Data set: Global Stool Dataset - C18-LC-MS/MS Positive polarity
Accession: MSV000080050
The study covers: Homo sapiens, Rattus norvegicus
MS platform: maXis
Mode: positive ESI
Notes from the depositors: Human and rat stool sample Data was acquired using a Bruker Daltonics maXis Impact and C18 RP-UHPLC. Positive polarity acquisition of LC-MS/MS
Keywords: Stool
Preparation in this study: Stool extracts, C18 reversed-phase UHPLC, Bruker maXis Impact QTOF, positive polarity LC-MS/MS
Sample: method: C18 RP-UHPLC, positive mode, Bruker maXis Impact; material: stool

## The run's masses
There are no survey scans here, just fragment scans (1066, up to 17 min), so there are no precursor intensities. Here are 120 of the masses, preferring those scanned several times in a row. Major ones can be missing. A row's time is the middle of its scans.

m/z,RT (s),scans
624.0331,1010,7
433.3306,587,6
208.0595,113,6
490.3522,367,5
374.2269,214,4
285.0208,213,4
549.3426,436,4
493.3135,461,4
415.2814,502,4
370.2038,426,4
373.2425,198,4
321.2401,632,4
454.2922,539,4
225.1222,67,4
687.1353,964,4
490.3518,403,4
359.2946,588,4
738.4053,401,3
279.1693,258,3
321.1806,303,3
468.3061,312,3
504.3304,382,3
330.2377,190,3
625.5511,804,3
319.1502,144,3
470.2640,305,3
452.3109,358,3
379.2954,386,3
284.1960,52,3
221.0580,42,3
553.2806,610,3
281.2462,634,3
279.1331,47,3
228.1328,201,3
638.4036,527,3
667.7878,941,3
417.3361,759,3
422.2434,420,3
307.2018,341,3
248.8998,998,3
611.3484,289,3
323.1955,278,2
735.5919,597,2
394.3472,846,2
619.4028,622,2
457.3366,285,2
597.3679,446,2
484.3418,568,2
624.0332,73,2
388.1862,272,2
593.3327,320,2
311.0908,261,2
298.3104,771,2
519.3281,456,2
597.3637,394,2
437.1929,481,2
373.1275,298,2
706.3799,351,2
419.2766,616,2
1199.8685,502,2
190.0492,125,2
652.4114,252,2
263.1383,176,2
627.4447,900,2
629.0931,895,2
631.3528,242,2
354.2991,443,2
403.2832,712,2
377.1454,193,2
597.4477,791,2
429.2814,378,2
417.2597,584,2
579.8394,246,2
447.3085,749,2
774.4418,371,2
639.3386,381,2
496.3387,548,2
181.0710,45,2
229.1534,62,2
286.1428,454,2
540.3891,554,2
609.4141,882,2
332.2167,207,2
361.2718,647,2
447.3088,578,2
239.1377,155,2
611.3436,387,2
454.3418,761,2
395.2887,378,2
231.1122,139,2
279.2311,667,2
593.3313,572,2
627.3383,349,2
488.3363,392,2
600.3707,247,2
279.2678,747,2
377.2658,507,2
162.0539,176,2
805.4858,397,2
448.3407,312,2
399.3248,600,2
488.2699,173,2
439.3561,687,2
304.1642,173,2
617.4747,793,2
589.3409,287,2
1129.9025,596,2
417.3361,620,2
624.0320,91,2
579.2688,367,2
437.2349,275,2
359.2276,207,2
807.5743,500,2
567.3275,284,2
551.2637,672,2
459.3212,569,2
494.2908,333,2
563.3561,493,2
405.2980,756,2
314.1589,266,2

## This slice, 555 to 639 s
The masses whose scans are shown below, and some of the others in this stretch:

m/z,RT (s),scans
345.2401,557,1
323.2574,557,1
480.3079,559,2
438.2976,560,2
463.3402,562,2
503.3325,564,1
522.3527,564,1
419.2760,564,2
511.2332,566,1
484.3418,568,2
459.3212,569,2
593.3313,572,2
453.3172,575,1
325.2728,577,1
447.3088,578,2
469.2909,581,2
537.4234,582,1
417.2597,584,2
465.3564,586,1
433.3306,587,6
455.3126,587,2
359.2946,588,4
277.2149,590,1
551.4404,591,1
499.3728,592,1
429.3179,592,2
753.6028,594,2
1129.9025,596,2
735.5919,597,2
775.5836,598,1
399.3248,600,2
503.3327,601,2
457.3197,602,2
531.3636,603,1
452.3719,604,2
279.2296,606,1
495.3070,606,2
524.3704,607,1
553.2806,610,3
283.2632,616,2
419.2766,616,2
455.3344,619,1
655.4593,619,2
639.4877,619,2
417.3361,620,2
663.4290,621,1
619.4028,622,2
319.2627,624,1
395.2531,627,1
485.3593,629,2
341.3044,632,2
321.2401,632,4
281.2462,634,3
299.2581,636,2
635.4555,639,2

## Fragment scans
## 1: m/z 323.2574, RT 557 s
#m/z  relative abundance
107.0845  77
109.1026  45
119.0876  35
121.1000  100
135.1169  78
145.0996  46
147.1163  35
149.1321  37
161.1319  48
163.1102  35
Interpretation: The ion is C20H35O3+. Estimated probability 1.00.
Assigned peaks:
- m/z 107.0845 C8H11+
- m/z 121.1000 C9H13+
- m/z 135.1169 C10H15+
- m/z 145.0996 C11H13+
- m/z 147.1163 C11H15+
- m/z 149.1321 C11H17+
- m/z 161.1319 C12H17+
- m/z 163.1102 C11H15O+

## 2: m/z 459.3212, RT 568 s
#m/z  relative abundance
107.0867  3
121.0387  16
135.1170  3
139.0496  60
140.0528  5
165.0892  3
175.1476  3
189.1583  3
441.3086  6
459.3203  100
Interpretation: The ion is C27H43N2O4+. Estimated probability 0.92.
Assigned peaks:
- m/z 121.0387 C6H5N2O+
- m/z 135.1170 C10H15+
- m/z 139.0496 C6H7N2O2+
- m/z 175.1476 C13H19+
- m/z 189.1583 C9H21N2O2+
- m/z 441.3086 C27H41N2O3+
- m/z 459.3203 precursor

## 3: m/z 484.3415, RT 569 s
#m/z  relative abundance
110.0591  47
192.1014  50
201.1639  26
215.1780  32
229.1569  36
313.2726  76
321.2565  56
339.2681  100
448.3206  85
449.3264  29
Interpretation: Likely formula C30H45NO4 ([M+H]+, ion C30H46NO4+). Estimated probability 0.95. Class: Steroids and steroid derivatives.
Chance of each structure for C30H45NO4 [M+H]+:
- CC(CCC(=O)Nc1ccccc1O)C1CCC2C3CCC4CC(O)CCC4(C)C3CC(O)C12C (in silico) 13%
- other 87%
Assigned peaks:
- m/z 110.0591 C6H8NO+
- m/z 192.1014 C11H14NO2+
- m/z 215.1780 C16H23+
- m/z 229.1569 C16H21O+
- m/z 313.2726 C19H37O3+
- m/z 321.2565 C24H33+

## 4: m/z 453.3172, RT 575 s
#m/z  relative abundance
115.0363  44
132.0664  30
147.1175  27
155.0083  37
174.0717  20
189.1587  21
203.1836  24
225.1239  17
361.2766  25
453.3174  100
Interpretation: Ion formula probably C24H46NaO6+. This spectrum alone may not be enough to confirm it.

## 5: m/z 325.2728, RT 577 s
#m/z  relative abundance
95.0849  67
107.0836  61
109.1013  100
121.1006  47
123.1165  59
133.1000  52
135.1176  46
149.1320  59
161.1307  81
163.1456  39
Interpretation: Ion formula probably C20H37O3+.

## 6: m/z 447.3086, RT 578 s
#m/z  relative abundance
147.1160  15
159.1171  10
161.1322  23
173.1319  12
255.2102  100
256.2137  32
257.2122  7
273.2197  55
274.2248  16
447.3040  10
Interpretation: Likely formula C27H42O5 ([M+H]+, ion C27H43O5+). Estimated probability 0.93.
Assigned peaks:
- m/z 147.1160 C11H15+
- m/z 161.1322 C12H17+
- m/z 173.1319 C13H17+
- m/z 255.2102 C19H27+
- m/z 273.2197 C19H29O+
- m/z 447.3040 precursor

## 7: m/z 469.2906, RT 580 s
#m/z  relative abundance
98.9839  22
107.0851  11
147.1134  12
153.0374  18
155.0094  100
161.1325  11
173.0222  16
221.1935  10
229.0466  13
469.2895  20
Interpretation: Comes out with scan 6, and together they fit one molecule, C27H42O5, as [M+H]+ there and [M+Na]+ here. From this scan alone: Low-mass fragments fit 107.0851 C8H11+.

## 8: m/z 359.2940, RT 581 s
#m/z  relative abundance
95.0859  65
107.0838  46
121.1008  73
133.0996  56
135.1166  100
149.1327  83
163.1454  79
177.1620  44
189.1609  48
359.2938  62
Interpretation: The ion is C24H39O2+. This scan alone may not settle the call. Estimated probability 0.98.
Assigned peaks:
- m/z 95.0859 C7H11+
- m/z 121.1008 C9H13+
- m/z 133.0996 C10H13+
- m/z 135.1166 C10H15+
- m/z 149.1327 C11H17+
- m/z 177.1620 C13H21+
- m/z 359.2938 precursor

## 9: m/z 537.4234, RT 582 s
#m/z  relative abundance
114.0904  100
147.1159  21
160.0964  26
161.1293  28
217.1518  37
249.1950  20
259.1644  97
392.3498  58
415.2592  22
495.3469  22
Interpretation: Low-mass fragments fit 160.0964 C7H14NO3+, 147.1159 C11H15+, 114.0904 C6H12NO+.

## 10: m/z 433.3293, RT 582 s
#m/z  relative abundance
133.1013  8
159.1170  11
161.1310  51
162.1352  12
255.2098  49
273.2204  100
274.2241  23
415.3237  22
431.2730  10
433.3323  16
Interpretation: Likely formula C27H44O4 ([M+H]+, ion C27H45O4+). This scan alone may not settle the call. Estimated probability 0.89.
Assigned peaks:
- m/z 133.1013 C10H13+
- m/z 159.1170 C12H15+
- m/z 161.1310 C12H17+
- m/z 255.2098 C19H27+
- m/z 273.2204 C19H29O+
- m/z 433.3323 precursor

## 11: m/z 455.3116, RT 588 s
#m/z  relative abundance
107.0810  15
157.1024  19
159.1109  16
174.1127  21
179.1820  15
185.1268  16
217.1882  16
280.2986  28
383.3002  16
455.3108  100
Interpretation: Comes out with scan 10, and the two masses fit one molecule, C27H44O4, as [M+H]+ there and [M+Na]+ here. So this ion is probably C27H44NaO4+.

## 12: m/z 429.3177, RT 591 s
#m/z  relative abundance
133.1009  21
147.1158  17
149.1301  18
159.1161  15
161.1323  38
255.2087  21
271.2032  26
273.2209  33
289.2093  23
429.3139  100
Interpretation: Low-mass fragments fit 159.1161 C12H15+, 147.1158 C11H15+, 133.1009 C10H13+.

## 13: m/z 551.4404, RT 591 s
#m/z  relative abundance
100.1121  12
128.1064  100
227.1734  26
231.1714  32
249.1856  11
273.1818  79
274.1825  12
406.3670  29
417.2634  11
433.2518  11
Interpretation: Low-mass fragments fit 128.1064 C7H14NO+, 100.1121 C6H14N+.

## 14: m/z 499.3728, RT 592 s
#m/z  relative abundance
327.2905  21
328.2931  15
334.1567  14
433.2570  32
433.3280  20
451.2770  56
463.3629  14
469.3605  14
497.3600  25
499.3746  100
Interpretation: Precursor loses CH2O to 469.3605.

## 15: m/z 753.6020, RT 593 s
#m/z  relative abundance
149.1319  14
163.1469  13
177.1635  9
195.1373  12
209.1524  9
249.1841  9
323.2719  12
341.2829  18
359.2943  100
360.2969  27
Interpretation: The ion is C48H81O6+.

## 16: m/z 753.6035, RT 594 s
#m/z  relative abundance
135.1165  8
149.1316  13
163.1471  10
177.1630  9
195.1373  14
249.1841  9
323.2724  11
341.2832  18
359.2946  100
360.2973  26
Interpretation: The ion is C48H81O6+.

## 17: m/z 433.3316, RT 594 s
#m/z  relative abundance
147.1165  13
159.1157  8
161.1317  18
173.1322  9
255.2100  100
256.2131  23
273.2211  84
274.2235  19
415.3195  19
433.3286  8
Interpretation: [M+H]+ of C27H44O4; a weak lead is Barbourgenin, CC1C2C(CC3C4CCC5CC(O)CCC5(C)C4CCC32C)OC12CCC(CO)CO2 or something close to it. Estimated probability 0.50.
Assigned peaks:
- m/z 147.1165 C11H15+
- m/z 159.1157 C12H15+
- m/z 161.1317 C12H17+
- m/z 173.1322 C13H17+
- m/z 255.2100 C19H27+
- m/z 415.3195 C27H43O3+
- m/z 433.3286 precursor

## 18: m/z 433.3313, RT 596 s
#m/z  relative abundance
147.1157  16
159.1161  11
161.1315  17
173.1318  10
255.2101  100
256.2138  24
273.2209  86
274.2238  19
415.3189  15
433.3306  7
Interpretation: [M+H]+ of C27H44O4; a weak lead is Barbourgenin, CC1C2C(CC3C4CCC5CC(O)CCC5(C)C4CCC32C)OC12CCC(CO)CO2 or something close to it. Estimated probability 0.50.
Assigned peaks:
- m/z 147.1157 C11H15+
- m/z 159.1161 C12H15+
- m/z 161.1315 C12H17+
- m/z 173.1318 C13H17+
- m/z 255.2101 C19H27+
- m/z 273.2209 C19H29O+
- m/z 415.3189 C27H43O3+
- m/z 433.3306 precursor

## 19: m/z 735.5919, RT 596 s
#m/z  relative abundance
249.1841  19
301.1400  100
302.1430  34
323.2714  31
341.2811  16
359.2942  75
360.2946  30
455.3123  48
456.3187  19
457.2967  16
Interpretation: Ion formula probably C48H79O5+. This scan alone may not settle the call. Much of the strong signal is not assigned to this ion.

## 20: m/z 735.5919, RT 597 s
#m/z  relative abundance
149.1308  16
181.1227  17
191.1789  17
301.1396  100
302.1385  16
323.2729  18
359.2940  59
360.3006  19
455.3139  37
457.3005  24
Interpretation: Ion formula probably C48H79O5+. This scan alone may not settle the call.

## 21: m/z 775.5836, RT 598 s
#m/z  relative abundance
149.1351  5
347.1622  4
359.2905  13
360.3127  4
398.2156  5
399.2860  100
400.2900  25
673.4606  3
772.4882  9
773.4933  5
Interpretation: The ion is C48H80NaO6+. Estimated probability 1.00.
Assigned peaks:
- m/z 359.2905 C22H40NaO2+
- m/z 399.2860 C24H40NaO3+

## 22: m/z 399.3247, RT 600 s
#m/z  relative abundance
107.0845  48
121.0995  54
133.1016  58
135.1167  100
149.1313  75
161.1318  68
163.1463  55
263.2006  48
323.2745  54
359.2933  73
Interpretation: The ion is C27H43O2+.

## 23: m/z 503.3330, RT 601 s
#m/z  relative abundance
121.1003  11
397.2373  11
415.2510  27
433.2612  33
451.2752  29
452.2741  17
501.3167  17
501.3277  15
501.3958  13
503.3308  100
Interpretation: Low-mass fragments fit 121.1003 C9H13+.

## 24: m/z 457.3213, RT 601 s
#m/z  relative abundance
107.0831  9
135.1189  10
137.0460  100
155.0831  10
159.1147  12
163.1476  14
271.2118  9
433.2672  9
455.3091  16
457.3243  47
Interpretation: Low-mass fragments fit 163.1476 C12H19+.

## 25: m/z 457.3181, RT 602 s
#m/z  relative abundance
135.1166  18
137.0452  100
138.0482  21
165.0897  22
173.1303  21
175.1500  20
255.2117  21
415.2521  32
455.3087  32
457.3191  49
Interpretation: Low-mass fragments fit 137.0452 C5H5N4O+, 135.1166 C10H15+.

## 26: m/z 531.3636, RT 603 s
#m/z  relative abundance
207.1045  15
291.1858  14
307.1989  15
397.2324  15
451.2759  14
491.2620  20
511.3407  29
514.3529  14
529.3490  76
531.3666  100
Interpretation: Unknown.

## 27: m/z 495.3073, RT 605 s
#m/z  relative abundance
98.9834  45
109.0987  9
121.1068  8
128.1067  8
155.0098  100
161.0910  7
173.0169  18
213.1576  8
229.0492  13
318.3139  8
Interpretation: Tentatively the lipid LPG O-18:2 (C24H47O8P, [M+H]+). This scan alone may not settle the call. Estimated probability 0.64.
Assigned peaks:
- m/z 98.9834 H4O4P+
- m/z 155.0098 C3H8O5P+

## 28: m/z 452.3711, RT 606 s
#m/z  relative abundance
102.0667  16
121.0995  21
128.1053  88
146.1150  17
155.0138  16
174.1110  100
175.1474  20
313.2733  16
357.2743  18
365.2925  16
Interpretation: Not annotated.

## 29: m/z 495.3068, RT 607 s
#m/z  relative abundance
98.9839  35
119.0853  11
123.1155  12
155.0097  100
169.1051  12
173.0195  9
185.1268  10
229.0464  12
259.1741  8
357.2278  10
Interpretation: Tentatively the lipid LPG O-18:2 (C24H47O8P, [M+H]+). Estimated probability 0.56.
Assigned peaks:
- m/z 98.9839 H4O4P+
- m/z 119.0853 C9H11+
- m/z 123.1155 C9H15+
- m/z 155.0097 C3H8O5P+
- m/z 173.0195 C3H10O6P+
- m/z 229.0464 C6H14O7P+

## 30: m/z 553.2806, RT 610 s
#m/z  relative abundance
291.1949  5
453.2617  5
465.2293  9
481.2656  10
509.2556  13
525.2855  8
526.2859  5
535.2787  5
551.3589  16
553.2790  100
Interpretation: Unknown.

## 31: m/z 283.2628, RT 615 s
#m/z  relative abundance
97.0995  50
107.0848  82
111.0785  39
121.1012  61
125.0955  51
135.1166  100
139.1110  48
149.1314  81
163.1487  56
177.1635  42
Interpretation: Likely formula C18H34O2 ([M+H]+, ion C18H35O2+). Estimated probability 0.84.
Assigned peaks:
- m/z 107.0848 C8H11+
- m/z 121.1012 C9H13+
- m/z 125.0955 C8H13O+
- m/z 135.1166 C10H15+
- m/z 139.1110 C9H15O+
- m/z 149.1314 C11H17+

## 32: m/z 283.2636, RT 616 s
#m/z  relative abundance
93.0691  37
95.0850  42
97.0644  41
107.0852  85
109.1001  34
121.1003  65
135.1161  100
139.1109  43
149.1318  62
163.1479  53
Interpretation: Likely formula C18H34O2 ([M+H]+, ion C18H35O2+). Estimated probability 0.86. Class: Fatty Acyls.
Assigned peaks:
- m/z 93.0691 C7H9+
- m/z 95.0850 C7H11+
- m/z 97.0644 C6H9O+
- m/z 107.0852 C8H11+
- m/z 109.1001 C8H13+
- m/z 121.1003 C9H13+
- m/z 135.1161 C10H15+
- m/z 139.1109 C9H15O+
- m/z 149.1318 C11H17+

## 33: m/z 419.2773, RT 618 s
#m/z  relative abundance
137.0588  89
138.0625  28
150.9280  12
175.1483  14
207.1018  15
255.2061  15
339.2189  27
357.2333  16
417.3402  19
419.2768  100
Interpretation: Unknown.

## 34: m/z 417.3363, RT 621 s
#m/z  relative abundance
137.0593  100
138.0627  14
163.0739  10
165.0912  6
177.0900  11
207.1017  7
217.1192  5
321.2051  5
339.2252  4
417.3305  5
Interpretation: Likely formula C27H44O3 ([M+H]+, ion C27H45O3+). Estimated probability 0.77.
Assigned peaks:
- m/z 137.0593 C8H9O2+
- m/z 163.0739 C10H11O2+
- m/z 165.0912 C10H13O2+
- m/z 177.0900 C11H13O2+
- m/z 417.3305 precursor

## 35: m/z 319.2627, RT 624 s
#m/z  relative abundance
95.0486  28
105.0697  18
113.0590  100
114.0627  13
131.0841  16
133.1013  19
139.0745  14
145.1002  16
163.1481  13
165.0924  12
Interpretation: The ion is C21H35O2+. Estimated probability 0.98.
Assigned peaks:
- m/z 95.0486 C6H7O+
- m/z 105.0697 C8H9+
- m/z 113.0590 C6H9O2+
- m/z 131.0841 C10H11+
- m/z 133.1013 C10H13+
- m/z 139.0745 C8H11O2+
- m/z 145.1002 C11H13+
- m/z 163.1481 C12H19+

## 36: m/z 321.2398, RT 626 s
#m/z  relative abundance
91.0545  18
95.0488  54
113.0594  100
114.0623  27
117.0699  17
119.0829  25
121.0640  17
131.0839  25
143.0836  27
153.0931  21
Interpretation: Ion formula probably C18H34NaO3+. This ion alone may not settle the call. Estimated probability 0.69.
Assigned peaks:
- m/z 91.0545 C7H7+
- m/z 95.0488 C6H7O+
- m/z 113.0594 C6H9O2+
- m/z 117.0699 C9H9+
- m/z 121.0640 C8H9O+

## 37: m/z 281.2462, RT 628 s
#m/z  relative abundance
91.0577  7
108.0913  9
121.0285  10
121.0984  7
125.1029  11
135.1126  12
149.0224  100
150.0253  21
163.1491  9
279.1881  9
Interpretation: Ion formula probably C18H33O2+. This scan alone may not settle the call. Much of the strong signal is not assigned to this ion.

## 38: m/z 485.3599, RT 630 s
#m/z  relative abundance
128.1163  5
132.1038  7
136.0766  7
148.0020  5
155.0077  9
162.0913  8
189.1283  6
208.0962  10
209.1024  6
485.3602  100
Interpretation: Ion formula probably C31H49O4+. This scan alone may not settle the call.

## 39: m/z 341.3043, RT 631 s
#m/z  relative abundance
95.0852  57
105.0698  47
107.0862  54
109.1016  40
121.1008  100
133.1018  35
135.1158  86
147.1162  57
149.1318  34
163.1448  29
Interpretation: The ion is C21H41O3+. This ion alone may not settle the call. Estimated probability 0.95.
Assigned peaks:
- m/z 95.0852 C7H11+
- m/z 105.0698 C8H9+
- m/z 109.1016 C8H13+
- m/z 121.1008 C9H13+
- m/z 135.1158 C10H15+
- m/z 147.1162 C11H15+
- m/z 149.1318 C11H17+

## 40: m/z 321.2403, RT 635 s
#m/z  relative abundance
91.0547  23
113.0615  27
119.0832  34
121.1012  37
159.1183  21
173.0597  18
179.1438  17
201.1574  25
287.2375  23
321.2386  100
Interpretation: Ion formula probably C18H34NaO3+. This ion alone may not settle the call. Much of the strong signal is not assigned to this ion.

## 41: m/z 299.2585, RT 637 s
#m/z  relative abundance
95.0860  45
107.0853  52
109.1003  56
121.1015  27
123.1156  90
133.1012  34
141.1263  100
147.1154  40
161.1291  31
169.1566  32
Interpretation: Tentatively 10-Oxooctadecanoic acid, CCCCCCCCC(=O)CCCCCCCCC(=O)O (C18H34O3, [M+H]+). Estimated probability 0.61.
Chance of each structure for C18H34O3 [M+H]+:
- 10-Oxooctadecanoic acid, CCCCCCCCC(=O)CCCCCCCCC(=O)O 61%
- FA 18:1+1O, CCCCCCCCC1OC1CCCCCCCC(=O)O 4%
- other 35%
Assigned peaks:
- m/z 95.0860 C7H11+
- m/z 107.0853 C8H11+
- m/z 109.1003 C8H13+
- m/z 121.1015 C9H13+
- m/z 123.1156 C9H15+
- m/z 133.1012 C10H13+
- m/z 141.1263 C9H17O+
- m/z 147.1154 C11H15+

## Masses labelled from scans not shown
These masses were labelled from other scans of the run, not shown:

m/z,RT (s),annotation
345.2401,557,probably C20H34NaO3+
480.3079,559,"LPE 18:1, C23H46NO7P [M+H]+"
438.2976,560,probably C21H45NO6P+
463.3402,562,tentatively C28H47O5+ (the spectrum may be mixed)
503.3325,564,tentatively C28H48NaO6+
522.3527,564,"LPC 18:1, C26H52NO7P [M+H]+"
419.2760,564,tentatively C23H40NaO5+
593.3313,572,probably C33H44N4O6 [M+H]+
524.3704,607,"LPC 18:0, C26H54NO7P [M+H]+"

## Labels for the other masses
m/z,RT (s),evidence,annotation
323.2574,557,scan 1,C20H35O3+
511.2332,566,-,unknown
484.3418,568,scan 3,probably C30H45NO4 [M+H]+
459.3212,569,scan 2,C27H43N2O4+
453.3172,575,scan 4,tentatively C24H46NaO6+
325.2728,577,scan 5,tentatively C20H37O3+
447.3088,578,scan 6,probably C27H42O5 [M+H]+
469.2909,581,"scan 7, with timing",probably [M+Na]+ of the molecule that gives 447.3088 (C27H42O5)
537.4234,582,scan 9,unknown
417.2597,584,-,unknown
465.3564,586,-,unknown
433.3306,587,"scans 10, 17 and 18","tentatively Barbourgenin or an isomer, C27H44O4 [M+H]+"
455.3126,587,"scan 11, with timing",probably [M+Na]+ of the molecule that gives 433.3306 (tentatively Barbourgenin or an isomer)
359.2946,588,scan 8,probably C24H39O2+
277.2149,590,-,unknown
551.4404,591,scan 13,unknown
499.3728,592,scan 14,unknown
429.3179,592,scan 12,unknown
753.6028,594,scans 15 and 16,probably C48H81O6+
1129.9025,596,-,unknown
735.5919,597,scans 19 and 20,tentatively C48H79O5+ (the spectrum may be mixed)
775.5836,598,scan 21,C48H80NaO6+
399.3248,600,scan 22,probably C27H43O2+
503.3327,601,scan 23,unknown
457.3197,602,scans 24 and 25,unknown
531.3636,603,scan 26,unknown
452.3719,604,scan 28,unknown
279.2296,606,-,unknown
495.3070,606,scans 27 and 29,"tentatively LPG O-18:2, C24H47O8P [M+H]+"
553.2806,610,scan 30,unknown
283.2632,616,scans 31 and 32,probably C18H34O2 [M+H]+
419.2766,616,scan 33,unknown
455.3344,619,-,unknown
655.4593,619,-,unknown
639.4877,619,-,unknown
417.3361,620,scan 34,probably C27H44O3 [M+H]+
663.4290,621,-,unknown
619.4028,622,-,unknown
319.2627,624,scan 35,C21H35O2+
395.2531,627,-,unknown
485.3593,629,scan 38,tentatively C31H49O4+
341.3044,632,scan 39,probably C21H41O3+
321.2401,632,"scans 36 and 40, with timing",probably [M+Na]+ of the molecule that gives 299.2581 (tentatively 10-Oxooctadecanoic acid)
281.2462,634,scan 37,tentatively C18H33O2+ (the spectrum may be mixed)
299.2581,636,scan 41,"tentatively 10-Oxooctadecanoic acid, C18H34O3 [M+H]+"
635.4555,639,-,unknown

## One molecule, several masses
- At 578 s, 2 masses probably come from one molecule, C27H42O5: 447.3088 [M+H]+ and 469.2909 [M+Na]+.
- At 587 s, 2 masses probably come from one molecule, tentatively Barbourgenin or an isomer (C27H44O4): 433.3306 [M+H]+ and 455.3126 [M+Na]+.
- At 636 s, 2 masses probably come from one molecule, tentatively 10-Oxooctadecanoic acid (C18H34O3): 299.2581 [M+H]+ and 321.2401 [M+Na]+.